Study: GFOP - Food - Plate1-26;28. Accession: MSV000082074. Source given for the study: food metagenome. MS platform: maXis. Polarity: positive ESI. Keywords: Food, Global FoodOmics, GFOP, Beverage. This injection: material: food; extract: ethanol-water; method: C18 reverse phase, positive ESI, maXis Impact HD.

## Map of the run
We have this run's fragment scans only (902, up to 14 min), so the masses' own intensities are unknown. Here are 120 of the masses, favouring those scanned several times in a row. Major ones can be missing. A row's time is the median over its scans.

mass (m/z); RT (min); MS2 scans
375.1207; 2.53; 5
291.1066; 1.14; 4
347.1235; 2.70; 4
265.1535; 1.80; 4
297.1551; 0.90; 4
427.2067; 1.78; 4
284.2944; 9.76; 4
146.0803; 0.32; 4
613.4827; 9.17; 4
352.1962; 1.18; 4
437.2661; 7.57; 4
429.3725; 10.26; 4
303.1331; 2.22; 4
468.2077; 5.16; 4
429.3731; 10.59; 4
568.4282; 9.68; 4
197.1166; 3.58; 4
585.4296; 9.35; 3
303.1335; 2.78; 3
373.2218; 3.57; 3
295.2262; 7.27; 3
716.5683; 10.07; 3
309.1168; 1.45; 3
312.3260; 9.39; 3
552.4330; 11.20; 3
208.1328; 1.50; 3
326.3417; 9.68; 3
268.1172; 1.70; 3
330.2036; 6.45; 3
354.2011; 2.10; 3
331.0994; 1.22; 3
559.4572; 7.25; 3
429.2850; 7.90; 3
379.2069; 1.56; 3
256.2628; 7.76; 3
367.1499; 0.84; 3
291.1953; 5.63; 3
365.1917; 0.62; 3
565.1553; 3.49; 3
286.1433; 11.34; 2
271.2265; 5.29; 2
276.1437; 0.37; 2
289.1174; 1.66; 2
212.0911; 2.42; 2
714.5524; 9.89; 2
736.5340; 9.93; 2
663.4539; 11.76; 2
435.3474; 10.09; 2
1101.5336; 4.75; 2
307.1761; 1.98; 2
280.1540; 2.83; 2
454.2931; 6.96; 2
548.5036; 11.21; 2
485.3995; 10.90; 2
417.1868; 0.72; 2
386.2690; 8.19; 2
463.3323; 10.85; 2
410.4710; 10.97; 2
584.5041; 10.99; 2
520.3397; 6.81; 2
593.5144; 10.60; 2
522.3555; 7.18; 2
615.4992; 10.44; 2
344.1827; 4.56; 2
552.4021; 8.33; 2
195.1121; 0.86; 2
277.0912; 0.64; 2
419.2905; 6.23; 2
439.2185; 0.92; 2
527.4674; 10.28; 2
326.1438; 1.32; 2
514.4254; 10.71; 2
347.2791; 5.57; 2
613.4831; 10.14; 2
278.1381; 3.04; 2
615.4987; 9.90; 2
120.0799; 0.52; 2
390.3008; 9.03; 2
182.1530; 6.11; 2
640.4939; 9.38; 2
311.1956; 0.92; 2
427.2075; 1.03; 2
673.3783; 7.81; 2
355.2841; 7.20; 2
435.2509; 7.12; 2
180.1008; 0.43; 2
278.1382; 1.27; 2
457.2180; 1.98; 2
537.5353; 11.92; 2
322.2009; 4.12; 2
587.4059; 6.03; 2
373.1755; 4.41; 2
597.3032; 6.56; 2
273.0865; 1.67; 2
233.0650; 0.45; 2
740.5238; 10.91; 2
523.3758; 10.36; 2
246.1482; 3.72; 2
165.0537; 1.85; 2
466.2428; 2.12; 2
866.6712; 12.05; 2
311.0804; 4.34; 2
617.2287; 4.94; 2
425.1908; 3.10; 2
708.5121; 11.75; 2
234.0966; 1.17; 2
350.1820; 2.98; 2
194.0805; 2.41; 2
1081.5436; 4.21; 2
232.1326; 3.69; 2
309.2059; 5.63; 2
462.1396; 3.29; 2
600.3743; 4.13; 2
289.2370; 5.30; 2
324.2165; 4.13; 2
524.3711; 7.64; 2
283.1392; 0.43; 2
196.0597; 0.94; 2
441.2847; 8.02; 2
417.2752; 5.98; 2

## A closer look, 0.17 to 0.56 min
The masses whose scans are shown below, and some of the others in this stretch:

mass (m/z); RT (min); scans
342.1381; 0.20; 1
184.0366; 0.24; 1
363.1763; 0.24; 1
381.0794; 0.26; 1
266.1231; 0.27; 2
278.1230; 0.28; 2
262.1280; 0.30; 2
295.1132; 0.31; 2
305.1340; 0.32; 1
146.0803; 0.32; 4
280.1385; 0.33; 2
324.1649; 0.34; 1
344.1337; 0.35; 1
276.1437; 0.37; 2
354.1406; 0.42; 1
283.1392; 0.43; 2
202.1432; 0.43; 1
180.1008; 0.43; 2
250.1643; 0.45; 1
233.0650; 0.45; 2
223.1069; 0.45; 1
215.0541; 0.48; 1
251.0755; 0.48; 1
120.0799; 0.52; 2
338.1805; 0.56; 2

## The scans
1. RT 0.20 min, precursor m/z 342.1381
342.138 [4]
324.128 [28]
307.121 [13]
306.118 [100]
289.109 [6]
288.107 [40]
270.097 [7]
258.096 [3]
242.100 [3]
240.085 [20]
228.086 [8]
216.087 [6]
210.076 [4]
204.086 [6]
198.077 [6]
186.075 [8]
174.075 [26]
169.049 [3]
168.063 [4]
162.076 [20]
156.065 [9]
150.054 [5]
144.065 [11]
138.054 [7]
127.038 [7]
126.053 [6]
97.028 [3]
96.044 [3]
Ion C12H24NO10+, likely [M+H]+ of C12H23NO10; structure open. Estimated probability 0.96.
Assigned peaks:
  m/z 127.038 C6H7O3+
  m/z 138.054 C7H8NO2+
  m/z 144.065 C6H10NO3+ (C6H14O7 lost)
  m/z 150.054 C8H8NO2+
  m/z 156.065 C7H10NO3+
  m/z 162.076 C6H12NO4+ (C6H12O6 lost)
  m/z 174.075 C7H12NO4+ (C5H12O6 lost)
  m/z 186.075 C8H12NO4+
  m/z 204.086 C8H14NO5+ (C4H10O5 lost)
  m/z 228.086 C10H14NO5+
  m/z 240.085 C11H14NO5+
  m/z 288.107 C12H18NO7+ (3 H2O lost)
  m/z 324.128 C12H22NO9+ (H2O lost)
  m/z 342.138 C12H24NO10+ precursor

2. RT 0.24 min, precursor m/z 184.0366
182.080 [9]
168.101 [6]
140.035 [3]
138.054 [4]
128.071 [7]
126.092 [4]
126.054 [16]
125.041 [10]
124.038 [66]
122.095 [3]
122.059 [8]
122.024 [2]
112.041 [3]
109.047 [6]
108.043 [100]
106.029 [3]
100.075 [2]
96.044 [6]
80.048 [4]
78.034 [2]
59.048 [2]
Tentative composition C6H11KNO3+. This ion alone may not settle the call. Estimated probability 0.74.
Assigned peaks:
  m/z 80.048 C5H6N+
  m/z 96.044 C5H6NO+
  m/z 108.043 C6H6NO+
  m/z 126.054 C6H8NO2+

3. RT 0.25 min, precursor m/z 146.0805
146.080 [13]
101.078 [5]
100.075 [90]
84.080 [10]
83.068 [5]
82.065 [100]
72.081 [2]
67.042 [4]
Ion formula C6H12NO3+; adduct and structure open. Estimated probability 1.00. Class: Carboxylic acids and derivatives.
Assigned peaks:
  m/z 82.065 C5H8N+ (CH2O2 + H2O lost)
  m/z 84.080 C5H10N+ (CH2O3 lost)
  m/z 100.075 C5H10NO+ (CH2O2 lost)
  m/z 146.080 C6H12NO3+ precursor

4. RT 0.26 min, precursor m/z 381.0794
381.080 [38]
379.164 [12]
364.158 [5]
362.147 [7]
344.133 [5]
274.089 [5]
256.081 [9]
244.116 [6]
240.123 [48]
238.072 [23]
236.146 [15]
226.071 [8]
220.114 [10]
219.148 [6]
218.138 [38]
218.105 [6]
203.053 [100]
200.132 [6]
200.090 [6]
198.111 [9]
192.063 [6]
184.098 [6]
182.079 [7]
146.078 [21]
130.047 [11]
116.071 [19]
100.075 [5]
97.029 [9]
Ion formula C15H18NaO10+; adduct and structure open. This scan alone may not settle the call.

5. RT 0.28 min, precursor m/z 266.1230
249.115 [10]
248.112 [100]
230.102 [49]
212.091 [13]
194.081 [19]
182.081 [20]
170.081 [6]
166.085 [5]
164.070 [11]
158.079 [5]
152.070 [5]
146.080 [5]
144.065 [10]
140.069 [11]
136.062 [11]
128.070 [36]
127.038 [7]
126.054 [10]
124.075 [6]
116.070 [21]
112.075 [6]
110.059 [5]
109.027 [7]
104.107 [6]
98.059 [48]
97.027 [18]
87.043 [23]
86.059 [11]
Ion formula C10H20NO7+; adduct and structure open. Estimated probability 1.00.
Assigned peaks:
  m/z 86.059 C4H8NO+ (C6H12O6 lost)
  m/z 87.043 C4H7O2+ (C6H13NO5 lost)
  m/z 97.027 C5H5O2+
  m/z 98.059 C5H8NO+ (C5H12O6 lost)
  m/z 104.107 C5H14NO+ (C5H6O6 lost)
  m/z 109.027 C6H5O2+
  m/z 110.059 C6H8NO+
  m/z 112.075 C6H10NO+ (C4H10O6 lost)
  m/z 116.070 C5H10NO2+ (C5H10O5 lost)
  m/z 124.075 C7H10NO+
  m/z 126.054 C6H8NO2+
  m/z 127.038 C6H7O3+
  m/z 128.070 C6H10NO2+ (C4H10O5 lost)
  m/z 140.069 C7H10NO2+
  m/z 144.065 C6H10NO3+ (C4H10O4 lost)
  m/z 146.080 C6H12NO3+ (C4H8O4 lost)
  m/z 152.070 C8H10NO2+
  m/z 158.079 C7H12NO3+ (C3H8O4 lost)
  m/z 164.070 C9H10NO2+
  m/z 166.085 C9H12NO2+
  m/z 170.081 C8H12NO3+
  m/z 182.081 C9H12NO3+
  m/z 194.081 C10H12NO3+
  m/z 212.091 C10H14NO4+ (3 H2O lost)
  m/z 230.102 C10H16NO5+ (2 H2O lost)
  m/z 248.112 C10H18NO6+ (H2O lost)

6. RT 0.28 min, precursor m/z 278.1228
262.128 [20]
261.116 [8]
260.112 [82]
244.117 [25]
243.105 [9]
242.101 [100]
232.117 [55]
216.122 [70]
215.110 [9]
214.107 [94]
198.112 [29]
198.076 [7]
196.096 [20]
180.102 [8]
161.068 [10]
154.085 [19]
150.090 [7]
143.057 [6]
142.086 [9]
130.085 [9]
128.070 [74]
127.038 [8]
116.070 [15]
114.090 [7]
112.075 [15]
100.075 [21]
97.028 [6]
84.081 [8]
Ion C11H20NO7+, likely [M+H]+ of C11H19NO7; structure open. Estimated probability 0.98. Class: Carboxylic acids and derivatives.
Structure candidates for C11H19NO7 [M+H]+, most likely first:
  O=C(CN1CCCC1C(=O)O)C(O)C(O)C(O)CO, p=0.25
  O=C(O)C1CCCN1CC1(O)OCC(O)C(O)C1O, p=0.12
  N-(1-Deoxy-1-fructosyl)proline, O=C(O)C1CCCN1CC1(O)OC(CO)C(O)C1O, p=0.07
  O=C(O)C1CCCN1C1C(O)OC(CO)C(O)C1O, p=0.05
  something else, p=0.51
Assigned peaks:
  m/z 84.081 C5H10N+ (C6H10O7 lost)
  m/z 97.028 C5H5O2+ (C6H15NO5 lost)
  m/z 100.075 C5H10NO+ (C6H10O6 lost)
  m/z 112.075 C6H10NO+ (C5H10O6 lost)
  m/z 114.090 C6H12NO+ (C5H8O6 lost)
  m/z 116.070 C5H10NO2+ (C6H10O5 lost)
  m/z 127.038 C6H7O3+ (C5H13NO4 lost)
  m/z 128.070 C6H10NO2+ (C5H10O5 lost)
  m/z 130.085 C6H12NO2+ (C5H8O5 lost)
  m/z 142.086 C7H12NO2+ (C4H8O5 lost)
  m/z 150.090 C9H12NO+
  m/z 154.085 C8H12NO2+ (C3H8O5 lost)
  m/z 180.102 C10H14NO2+
  m/z 196.096 C10H14NO3+
  m/z 198.112 C10H16NO3+ (CH4O4 lost)
  m/z 214.107 C10H16NO4+ (CH2O2 + H2O lost)
  m/z 216.122 C10H18NO4+ (CH2O3 lost)
  m/z 232.117 C10H18NO5+ (CH2O2 lost)
  m/z 242.101 C11H16NO5+ (2 H2O lost)
  m/z 260.112 C11H18NO6+ (H2O lost)

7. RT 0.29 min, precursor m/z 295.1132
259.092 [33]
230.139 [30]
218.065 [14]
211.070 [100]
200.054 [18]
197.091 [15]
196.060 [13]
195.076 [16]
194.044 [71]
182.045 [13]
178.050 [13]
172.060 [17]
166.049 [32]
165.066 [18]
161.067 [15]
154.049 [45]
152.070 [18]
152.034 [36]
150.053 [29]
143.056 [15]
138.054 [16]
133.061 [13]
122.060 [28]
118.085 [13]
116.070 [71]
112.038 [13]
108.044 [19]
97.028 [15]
Ion C10H19N2O8+, likely [M+H]+ of C10H18N2O8; structure open. Estimated probability 0.98.
Structure candidates for C10H18N2O8 [M+H]+, most likely first:
  NC(=O)CC(NC(C=O)C(O)C(O)C(O)CO)C(=O)O (in silico), p=0.15
  Fructose-asparagine, NC(=O)CC(NCC(=O)C(O)C(O)C(O)CO)C(=O)O, p=0.12
  NC(=O)CC(NCC1(O)OCC(O)C(O)C1O)C(=O)O, p=0.05
  something else, p=0.68
Assigned peaks:
  m/z 97.028 C5H5O2+ (C5H14N2O6 lost)
  m/z 108.044 C6H6NO+
  m/z 112.038 C5H6NO2+ (C5H13NO6 lost)
  m/z 116.070 C5H10NO2+ (C5H9NO6 lost)
  m/z 118.085 C5H12NO2+ (C5H7NO6 lost)
  m/z 122.060 C7H8NO+
  m/z 138.054 C7H8NO2+
  m/z 150.053 C8H8NO2+
  m/z 152.034 C7H6NO3+
  m/z 152.070 C8H10NO2+
  m/z 154.049 C7H8NO3+
  m/z 165.066 C8H9N2O2+
  m/z 166.049 C8H8NO3+
  m/z 172.060 C7H10NO4+ (C3H9NO4 lost)
  m/z 178.050 C9H8NO3+
  m/z 182.045 C8H8NO4+
  m/z 194.044 C9H8NO4+
  m/z 195.076 C9H11N2O3+
  m/z 196.060 C9H10NO4+
  m/z 197.091 C9H13N2O3+
  m/z 200.054 C8H10NO5+
  m/z 211.070 C9H11N2O4+
  m/z 218.065 C8H12NO6+ (C2H7NO2 lost)
  m/z 259.092 C10H15N2O6+ (2 H2O lost)

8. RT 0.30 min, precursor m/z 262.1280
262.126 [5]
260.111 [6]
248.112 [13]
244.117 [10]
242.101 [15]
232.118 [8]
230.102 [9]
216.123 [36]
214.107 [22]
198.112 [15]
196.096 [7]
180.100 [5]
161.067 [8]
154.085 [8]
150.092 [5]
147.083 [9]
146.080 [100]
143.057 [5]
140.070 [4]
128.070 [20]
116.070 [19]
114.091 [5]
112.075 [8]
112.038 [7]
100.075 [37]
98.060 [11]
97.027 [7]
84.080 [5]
Ion C11H20NO6+, likely [M+H]+ of C11H19NO6; structure open. Estimated probability 0.83.
Assigned peaks:
  m/z 84.080 C5H10N+ (C6H10O6 lost)
  m/z 97.027 C5H5O2+ (C6H15NO4 lost)
  m/z 98.060 C5H8NO+ (C6H12O5 lost)
  m/z 100.075 C5H10NO+ (C6H10O5 lost)
  m/z 112.038 C5H6NO2+ (C6H14O4 lost)
  m/z 112.075 C6H10NO+ (C5H10O5 lost)
  m/z 114.091 C6H12NO+ (C5H8O5 lost)
  m/z 116.070 C5H10NO2+ (C6H10O4 lost)
  m/z 128.070 C6H10NO2+ (C5H10O4 lost)
  m/z 140.070 C7H10NO2+ (C4H10O4 lost)
  m/z 146.080 C6H12NO3+ (C5H8O3 lost)
  m/z 154.085 C8H12NO2+ (C3H8O4 lost)
  m/z 196.096 C10H14NO3+
  m/z 198.112 C10H16NO3+ (CH2O2 + H2O lost)
  m/z 214.107 C10H16NO4+ (CH4O2 lost)
  m/z 216.123 C10H18NO4+ (CH2O2 lost)
  m/z 244.117 C11H18NO5+ (H2O lost)
  m/z 248.112 C10H18NO6+ (CH2 lost)
  m/z 262.126 C11H20NO6+ precursor

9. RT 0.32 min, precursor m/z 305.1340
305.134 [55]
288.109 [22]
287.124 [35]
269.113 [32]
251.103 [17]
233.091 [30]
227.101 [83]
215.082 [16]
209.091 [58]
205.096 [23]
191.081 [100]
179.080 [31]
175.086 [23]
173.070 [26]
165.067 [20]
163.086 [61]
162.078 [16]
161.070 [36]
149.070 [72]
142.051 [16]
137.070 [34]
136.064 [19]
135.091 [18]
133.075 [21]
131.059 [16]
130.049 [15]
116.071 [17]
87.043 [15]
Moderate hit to Deoxyfructosazine, OCC(O)C(O)Cc1cnc(C(O)C(O)C(O)CO)cn1; C12H20N2O7 as [M+H]+. The formula is firmer than the structure. (Organoheterocyclic compounds / Diazines).
Assigned peaks:
  m/z 131.059 C8H7N2+
  m/z 133.075 C8H9N2+
  m/z 135.091 C8H11N2+ (C4H10O7 lost)
  m/z 137.070 C7H9N2O+ (C5H12O6 lost)
  m/z 149.070 C8H9N2O+
  m/z 161.070 C9H9N2O+
  m/z 162.078 C9H10N2O+•
  m/z 163.086 C9H11N2O+
  m/z 173.070 C10H9N2O+
  m/z 175.086 C10H11N2O+
  m/z 179.080 C9H11N2O2+
  m/z 191.081 C10H11N2O2+
  m/z 209.091 C10H13N2O3+
  m/z 227.101 C10H15N2O4+ (C2H6O3 lost)
  m/z 233.091 C12H13N2O3+
  m/z 269.113 C12H17N2O5+ (2 H2O lost)
  m/z 305.134 C12H21N2O7+ precursor

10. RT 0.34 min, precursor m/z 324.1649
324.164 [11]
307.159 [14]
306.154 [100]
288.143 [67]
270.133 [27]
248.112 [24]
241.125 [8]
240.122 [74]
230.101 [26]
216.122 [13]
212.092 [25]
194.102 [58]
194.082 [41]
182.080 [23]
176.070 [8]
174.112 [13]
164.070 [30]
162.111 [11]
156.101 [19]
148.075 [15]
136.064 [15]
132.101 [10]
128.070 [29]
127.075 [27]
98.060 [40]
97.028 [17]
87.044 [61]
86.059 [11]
Ion C13H26NO8+, likely [M+H]+ of C13H25NO8; structure open. Estimated probability 0.85.
Assigned peaks:
  m/z 86.059 C4H8NO+
  m/z 87.044 C4H7O2+
  m/z 97.028 C5H5O2+
  m/z 98.060 C5H8NO+
  m/z 127.075 C7H11O2+ (C6H15NO6 lost)
  m/z 128.070 C6H10NO2+ (C7H16O6 lost)
  m/z 132.101 C6H14NO2+ (C7H12O6 lost)
  m/z 148.075 C9H10NO+
  m/z 156.101 C8H14NO2+ (C5H12O6 lost)
  m/z 162.111 C7H16NO3+ (C6H10O5 lost)
  m/z 164.070 C9H10NO2+
  m/z 174.112 C8H16NO3+ (C5H10O5 lost)
  m/z 176.070 C10H10NO2+
  m/z 194.102 C7H16NO5+ (C6H10O3 lost)
  m/z 216.122 C10H18NO4+ (C3H8O4 lost)
  m/z 230.101 C10H16NO5+
  m/z 240.122 C12H18NO4+
  m/z 248.112 C10H18NO6+ (C3H8O2 lost)
  m/z 270.133 C13H20NO5+ (3 H2O lost)
  m/z 288.143 C13H22NO6+ (2 H2O lost)
  m/z 306.154 C13H24NO7+ (H2O lost)
  m/z 324.164 C13H26NO8+ precursor

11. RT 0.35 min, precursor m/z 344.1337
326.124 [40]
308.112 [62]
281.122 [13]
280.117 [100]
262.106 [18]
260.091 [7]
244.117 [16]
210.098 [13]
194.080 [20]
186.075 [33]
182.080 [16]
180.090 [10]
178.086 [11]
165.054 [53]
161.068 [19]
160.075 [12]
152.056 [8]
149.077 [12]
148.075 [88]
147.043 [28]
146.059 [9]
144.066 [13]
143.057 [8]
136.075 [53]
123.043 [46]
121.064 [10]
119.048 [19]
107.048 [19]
Likely N-Fructosyl tyrosine, O=C(O)C(Cc1ccc(O)cc1)NCC1(O)OC(CO)C(O)C1O or a close isomer (C15H21NO8, [M+H]+). Estimated probability 0.80. Class: Carboxylic acids and derivatives.
Structure candidates for C15H21NO8 [M+H]+, most likely first:
  N-(1-deoxy-fructopyranos-1-yl)-tyrosine betaine, O=C(O)C(Cc1ccc(O)cc1)NCC1(O)OCC(O)C(O)C1O, p=0.16
  N-Fructosyl tyrosine, O=C(O)C(Cc1ccc(O)cc1)NCC1(O)OC(CO)C(O)C1O, p=0.16
  O=C(O)C(Cc1ccc(O)cc1)NCC(=O)C(O)C(O)C(O)CO, p=0.04
  something else, p=0.64
Assigned peaks:
  m/z 107.048 C7H7O+
  m/z 119.048 C8H7O+
  m/z 121.064 C8H9O+
  m/z 123.043 C7H7O2+
  m/z 136.075 C8H10NO+
  m/z 144.066 C6H10NO3+
  m/z 146.059 C9H8NO+ (C6H14O7 lost)
  m/z 147.043 C9H7O2+ (C6H15NO6 lost)
  m/z 148.075 C9H10NO+ (C6H12O7 lost)
  m/z 160.075 C10H10NO+ (C5H12O7 lost)
  m/z 165.054 C9H9O3+ (C6H13NO5 lost)
  m/z 178.086 C10H12NO2+ (C5H10O6 lost)
  m/z 182.080 C9H12NO3+ (C6H10O5 lost)
  m/z 186.075 C8H12NO4+ (C7H10O4 lost)
  m/z 194.080 C10H12NO3+ (C5H10O5 lost)
  m/z 244.117 C11H18NO5+ (C4H4O3 lost)
  m/z 260.091 C14H14NO4+
  m/z 262.106 C14H16NO4+
  m/z 280.117 C14H18NO5+ (CH2O2 + H2O lost)
  m/z 308.112 C15H18NO6+ (2 H2O lost)

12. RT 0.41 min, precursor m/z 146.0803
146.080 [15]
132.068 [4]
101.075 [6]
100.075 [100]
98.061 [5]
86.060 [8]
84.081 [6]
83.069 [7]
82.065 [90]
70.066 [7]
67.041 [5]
[M+H]+ of C6H11NO3; best candidate, uncertain: CN1CC(O)CC1C(=O)O. Estimated probability 0.60. Class: Carboxylic acids and derivatives.
Structure candidates for C6H11NO3 [M+H]+, most likely first:
  CN1CC(O)CC1C(=O)O, p=0.60
  O=C(O)C1CCC(O)CN1, p=0.07
  (4-hydroxy-1-methylpyrrolidin-2-yl) formate, CN1CC(O)CC1OC=O, p=0.04
  something else, p=0.29
Assigned peaks:
  m/z 82.065 C5H8N+ (CH2O2 + H2O lost)
  m/z 86.060 C4H8NO+ (C2H4O2 lost)
  m/z 100.075 C5H10NO+ (CH2O2 lost)
  m/z 146.080 C6H12NO3+ precursor

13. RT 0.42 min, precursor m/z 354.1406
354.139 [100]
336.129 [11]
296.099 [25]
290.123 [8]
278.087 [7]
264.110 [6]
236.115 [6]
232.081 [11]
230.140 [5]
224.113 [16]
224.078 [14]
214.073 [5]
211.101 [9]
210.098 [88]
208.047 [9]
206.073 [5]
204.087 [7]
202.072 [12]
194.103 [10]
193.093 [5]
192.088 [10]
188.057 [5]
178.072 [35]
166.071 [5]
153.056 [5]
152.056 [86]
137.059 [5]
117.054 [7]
Ion C14H20N5O6+, likely [M+H]+ of C14H19N5O6; structure open. Estimated probability 0.78.
Assigned peaks:
  m/z 117.054 C5H9O3+
  m/z 137.059 C8H9O2+
  m/z 152.056 C5H6N5O+
  m/z 178.072 C7H8N5O+ (C7H12O5 lost)
  m/z 192.088 C8H10N5O+ (C6H10O5 lost)
  m/z 194.103 C8H12N5O+ (C6H8O5 lost)
  m/z 202.072 C9H8N5O+ (C5H12O5 lost)
  m/z 204.087 C9H10N5O+ (C5H10O5 lost)
  m/z 208.047 C9H8N2O4+•
  m/z 210.098 C8H12N5O2+ (C6H8O4 lost)
  m/z 224.078 C10H12N2O4+•
  m/z 224.113 C9H14N5O2+ (C5H6O4 lost)
  m/z 232.081 C10H10N5O2+ (C4H10O4 lost)
  m/z 278.087 C11H12N5O4+ (C3H8O2 lost)
  m/z 290.123 C13H16N5O3+ (CH2O2 + H2O lost)
  m/z 296.099 C13H16N2O6+•
  m/z 336.129 C14H18N5O5+ (H2O lost)
  m/z 354.139 C14H20N5O6+ precursor

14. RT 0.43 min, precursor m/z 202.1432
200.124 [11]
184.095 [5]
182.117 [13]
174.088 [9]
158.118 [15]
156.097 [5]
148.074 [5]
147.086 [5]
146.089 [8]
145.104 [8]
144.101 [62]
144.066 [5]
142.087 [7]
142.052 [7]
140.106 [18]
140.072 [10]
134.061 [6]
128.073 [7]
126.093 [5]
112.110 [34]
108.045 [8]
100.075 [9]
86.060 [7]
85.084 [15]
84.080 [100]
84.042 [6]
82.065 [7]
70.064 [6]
Ion formula C10H20NO3+; adduct and structure open. Estimated probability 0.94.
Assigned peaks:
  m/z 70.064 C4H8N+ (C6H12O3 lost)
  m/z 82.065 C5H8N+ (C5H12O3 lost)
  m/z 84.080 C5H10N+ (C5H10O3 lost)
  m/z 86.060 C4H8NO+ (C6H12O2 lost)
  m/z 100.075 C5H10NO+ (C5H10O2 lost)
  m/z 112.110 C7H14N+ (C3H6O3 lost)
  m/z 140.106 C8H14NO+ (C2H6O2 lost)
  m/z 144.101 C7H14NO2+ (C3H6O lost)

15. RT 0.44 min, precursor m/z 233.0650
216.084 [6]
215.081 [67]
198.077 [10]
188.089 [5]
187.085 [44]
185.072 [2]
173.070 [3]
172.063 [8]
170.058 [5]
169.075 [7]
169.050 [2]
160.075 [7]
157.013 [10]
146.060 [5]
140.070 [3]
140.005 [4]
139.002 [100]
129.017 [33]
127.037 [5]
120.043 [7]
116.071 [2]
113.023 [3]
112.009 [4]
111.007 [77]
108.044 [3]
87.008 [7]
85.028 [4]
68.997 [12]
Tentative composition C9H13O7+. This ion alone may not settle the call. Estimated probability 0.82.
Assigned peaks:
  m/z 68.997 C3HO2+ (C6H12O5 lost)
  m/z 87.008 C3H3O3+ (C6H10O4 lost)
  m/z 111.007 C5H3O3+ (C4H10O4 lost)
  m/z 129.017 C5H5O4+ (C4H8O3 lost)
  m/z 157.013 C6H5O5+ (C3H8O2 lost)

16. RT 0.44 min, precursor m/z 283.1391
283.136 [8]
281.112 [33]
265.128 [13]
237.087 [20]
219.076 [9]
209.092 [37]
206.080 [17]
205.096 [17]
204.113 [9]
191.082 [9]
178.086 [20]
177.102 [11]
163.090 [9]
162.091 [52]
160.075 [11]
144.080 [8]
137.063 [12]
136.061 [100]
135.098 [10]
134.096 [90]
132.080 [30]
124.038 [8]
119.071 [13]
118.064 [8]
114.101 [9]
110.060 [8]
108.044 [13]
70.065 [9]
Ion C12H19N4O4+, likely [M+H]+ of C12H18N4O4; structure open. Estimated probability 0.86. Class: Carboxylic acids and derivatives. This scan alone may not settle the call.
Assigned peaks:
  m/z 70.065 C4H8N+
  m/z 108.044 C6H6NO+ (C6H13N3O3 lost)
  m/z 110.060 C6H8NO+ (C6H11N3O3 lost)
  m/z 114.101 C5H12N3+ (C7H7NO4 lost)
  m/z 118.064 C8H8N+ (C4H11N3O4 lost)
  m/z 124.038 C6H6NO2+ (C6H13N3O2 lost)
  m/z 132.080 C9H10N+ (C3H9N3O4 lost)
  m/z 134.096 C9H12N+ (C3H7N3O4 lost)
  m/z 136.061 C4H10NO4+ (C8H9N3 lost)
  m/z 144.080 C10H10N+ (C2H9N3O4 lost)
  m/z 160.075 C10H10NO+ (C2H9N3O3 lost)
  m/z 162.091 C10H12NO+ (C2H7N3O3 lost)
  m/z 177.102 C10H13N2O+ (C2H6N2O3 lost)
  m/z 178.086 C10H12NO2+ (C2H7N3O2 lost)
  m/z 204.113 C11H14N3O+ (CH5NO3 lost)
  m/z 205.096 C11H13N2O2+ (CH6N2O2 lost)
  m/z 206.080 C11H12NO3+ (CH7N3O lost)
  m/z 209.092 C10H13N2O3+ (C2H6N2O lost)
  m/z 219.076 C11H11N2O3+
  m/z 265.128 C12H17N4O3+ (H2O lost)
  m/z 283.136 C12H19N4O4+ precursor

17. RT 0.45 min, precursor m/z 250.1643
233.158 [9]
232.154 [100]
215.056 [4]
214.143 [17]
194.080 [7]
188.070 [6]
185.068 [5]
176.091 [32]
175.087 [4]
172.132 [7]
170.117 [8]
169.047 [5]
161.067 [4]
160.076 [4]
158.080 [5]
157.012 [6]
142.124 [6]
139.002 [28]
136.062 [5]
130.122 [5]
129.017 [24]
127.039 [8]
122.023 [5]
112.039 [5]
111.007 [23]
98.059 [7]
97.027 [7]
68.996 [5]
Ion C11H24NO5+, likely [M+H]+ of C11H23NO5; structure open. Estimated probability 0.77.
Structure candidates for C11H23NO5 [M+H]+, most likely first:
  3,4,5,6-tetrahydroxy-2-(pentylamino)hexanal, CCCCCNC(C=O)C(O)C(O)C(O)CO, p=0.09
  1-butyl-2,6-bis(hydroxymethyl)piperidine-3,4,5-triol, CCCCN1C(CO)C(O)C(O)C(O)C1CO, p=0.03
  something else, p=0.88
Assigned peaks:
  m/z 68.996 C3HO2+
  m/z 98.059 C5H8NO+
  m/z 111.007 C5H3O3+
  m/z 112.039 C5H6NO2+
  m/z 127.039 C6H7O3+
  m/z 129.017 C5H5O4+
  m/z 130.122 C7H16NO+ (C4H8O4 lost)
  m/z 170.117 C9H16NO2+
  m/z 172.132 C9H18NO2+ (C2H6O3 lost)
  m/z 176.091 C7H14NO4+ (C4H10O lost)
  m/z 214.143 C11H20NO3+ (2 H2O lost)
  m/z 232.154 C11H22NO4+ (H2O lost)

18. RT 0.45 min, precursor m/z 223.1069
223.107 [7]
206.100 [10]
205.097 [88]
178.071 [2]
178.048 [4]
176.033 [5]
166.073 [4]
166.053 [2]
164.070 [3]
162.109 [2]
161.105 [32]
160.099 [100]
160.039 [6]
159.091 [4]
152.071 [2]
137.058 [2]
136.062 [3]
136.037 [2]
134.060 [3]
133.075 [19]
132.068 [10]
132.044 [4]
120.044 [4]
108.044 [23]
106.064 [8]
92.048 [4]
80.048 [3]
Tentative composition C11H15N2O3+. This spectrum alone may not be enough to confirm it. Estimated probability 0.75.
Assigned peaks:
  m/z 92.048 C6H6N+ (C5H9NO3 lost)
  m/z 106.064 C7H8N+ (C4H7NO3 lost)
  m/z 108.044 C6H6NO+ (C5H9NO2 lost)
  m/z 120.044 C7H6NO+ (C4H9NO2 lost)
  m/z 132.044 C8H6NO+ (C3H9NO2 lost)
  m/z 132.068 C8H8N2+•
  m/z 133.075 C8H9N2+ (C3H6O3 lost)
  m/z 159.091 C10H11N2+ (CH2O2 + H2O lost)
  m/z 160.039 C9H6NO2+
  m/z 160.099 C10H12N2+•
  m/z 205.097 C11H13N2O2+ (H2O lost)
  m/z 223.107 C11H15N2O3+ precursor

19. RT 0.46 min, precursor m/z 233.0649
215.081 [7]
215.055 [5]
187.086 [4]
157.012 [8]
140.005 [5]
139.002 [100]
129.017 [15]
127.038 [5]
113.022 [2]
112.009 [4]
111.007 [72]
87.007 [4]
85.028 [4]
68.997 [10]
Tentative composition C9H13O7+. Estimated probability 0.78. Class: Carboxylic acids and derivatives.
Structure candidates for C9H12O7 [M+H]+, most likely first:
  2-hydroxy-2-(2-oxo-2-prop-2-enoxyethyl)butanedioic acid, C=CCOC(=O)CC(O)(CC(=O)O)C(=O)O, p=0.10
  8-hydroxy-6,10-dioxo-1,5-dioxecane-8-carboxylic acid, O=C1CC(O)(C(=O)O)CC(=O)OCCCO1, p=0.05
  something else, p=0.85
Assigned peaks:
  m/z 68.997 C3HO2+ (C6H12O5 lost)
  m/z 111.007 C5H3O3+ (C4H10O4 lost)
  m/z 127.038 C6H7O3+ (C3H6O4 lost)
  m/z 129.017 C5H5O4+ (C4H8O3 lost)
  m/z 157.012 C6H5O5+ (C3H8O2 lost)

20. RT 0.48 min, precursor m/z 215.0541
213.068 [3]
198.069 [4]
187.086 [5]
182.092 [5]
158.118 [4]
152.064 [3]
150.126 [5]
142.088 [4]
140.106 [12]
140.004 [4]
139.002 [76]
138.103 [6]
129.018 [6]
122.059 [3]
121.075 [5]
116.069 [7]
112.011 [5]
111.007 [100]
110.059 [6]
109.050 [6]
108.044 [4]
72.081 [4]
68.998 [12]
Tentative composition C9H11O6+. Estimated probability 0.59.
Assigned peaks:
  m/z 68.998 C3HO2+ (C6H10O4 lost)
  m/z 111.007 C5H3O3+ (C4H8O3 lost)
  m/z 129.018 C5H5O4+ (C4H6O2 lost)

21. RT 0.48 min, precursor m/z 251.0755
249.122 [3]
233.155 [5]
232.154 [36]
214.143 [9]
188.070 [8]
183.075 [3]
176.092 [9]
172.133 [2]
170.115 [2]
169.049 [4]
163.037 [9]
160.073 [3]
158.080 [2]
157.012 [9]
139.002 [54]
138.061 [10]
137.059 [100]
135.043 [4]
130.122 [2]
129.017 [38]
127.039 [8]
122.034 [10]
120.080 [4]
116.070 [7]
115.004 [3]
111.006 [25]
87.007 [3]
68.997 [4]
Ion C9H15O8+, likely [M+H]+ of C9H14O8; structure open. Estimated probability 0.78. Class: Carboxylic acids and derivatives.
Assigned peaks:
  m/z 68.997 C3HO2+ (C6H14O6 lost)
  m/z 111.006 C5H3O3+
  m/z 127.039 C6H7O3+ (C3H8O5 lost)
  m/z 129.017 C5H5O4+ (C4H10O4 lost)
  m/z 137.059 C8H9O2+
  m/z 157.012 C6H5O5+

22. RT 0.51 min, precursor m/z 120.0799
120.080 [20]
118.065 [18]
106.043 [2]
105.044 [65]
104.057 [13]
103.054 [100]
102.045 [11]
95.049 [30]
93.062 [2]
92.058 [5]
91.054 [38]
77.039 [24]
Neutral losses: NH3 to 103.054. Small ions: 118.065 C8H8N+, 103.054 C8H7+, 91.054 C7H7+, 77.039 C6H5+. Often a marker: 91.054 (benzyl or tropylium); isomers are possible.

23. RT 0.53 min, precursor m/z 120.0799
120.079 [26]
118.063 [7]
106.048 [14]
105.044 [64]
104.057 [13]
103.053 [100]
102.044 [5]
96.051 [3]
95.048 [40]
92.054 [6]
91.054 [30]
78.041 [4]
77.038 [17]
Neutral losses: NH3 to 103.053. Small ions: 103.053 C8H7+, 91.054 C7H7+, 77.038 C6H5+. Often a marker: 91.054 (benzyl or tropylium); isomers are possible.

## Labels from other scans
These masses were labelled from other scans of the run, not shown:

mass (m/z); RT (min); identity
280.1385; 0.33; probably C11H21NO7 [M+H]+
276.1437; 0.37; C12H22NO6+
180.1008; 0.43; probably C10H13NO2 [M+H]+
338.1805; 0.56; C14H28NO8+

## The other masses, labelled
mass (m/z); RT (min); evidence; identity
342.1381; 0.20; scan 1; probably C12H23NO10 [M+H]+
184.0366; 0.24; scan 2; tentatively C6H11KNO3+
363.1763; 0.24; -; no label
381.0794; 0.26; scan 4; probably C15H18NaO10+
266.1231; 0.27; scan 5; C10H20NO7+
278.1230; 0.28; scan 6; probably C11H19NO7 [M+H]+
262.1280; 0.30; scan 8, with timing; probably [M+H-H2O]+ of the molecule that gives 280.1385 (C11H21NO7)
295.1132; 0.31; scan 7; probably C10H18N2O8 [M+H]+
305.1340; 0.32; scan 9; tentatively Deoxyfructosazine or an isomer, C12H20N2O7 [M+H]+
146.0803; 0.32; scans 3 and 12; tentatively CN1CC(O)CC1C(=O)O, C6H11NO3 [M+H]+
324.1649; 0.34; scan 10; probably C13H25NO8 [M+H]+
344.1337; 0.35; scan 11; likely N-Fructosyl tyrosine or an isomer, C15H21NO8 [M+H]+
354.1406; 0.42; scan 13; probably C14H19N5O6 [M+H]+
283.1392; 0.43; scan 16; probably C12H18N4O4 [M+H]+
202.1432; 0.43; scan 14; C10H20NO3+
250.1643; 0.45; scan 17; probably C11H23NO5 [M+H]+
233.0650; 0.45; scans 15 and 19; tentatively C9H13O7+
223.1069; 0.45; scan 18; tentatively C11H15N2O3+
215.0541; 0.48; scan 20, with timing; probably [M+H-2H2O]+ of the molecule that gives 251.0755 (C9H14O8)
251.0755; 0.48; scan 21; probably C9H14O8 [M+H]+
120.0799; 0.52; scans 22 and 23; no label

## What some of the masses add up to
- At 0.33 min, 2 masses probably come from one molecule, C11H21NO7: 280.1385 [M+H]+ and 262.1280 [M+H-H2O]+.
- At 0.48 min, 2 masses probably come from one molecule, C9H14O8: 251.0755 [M+H]+ and 215.0541 [M+H-2H2O]+.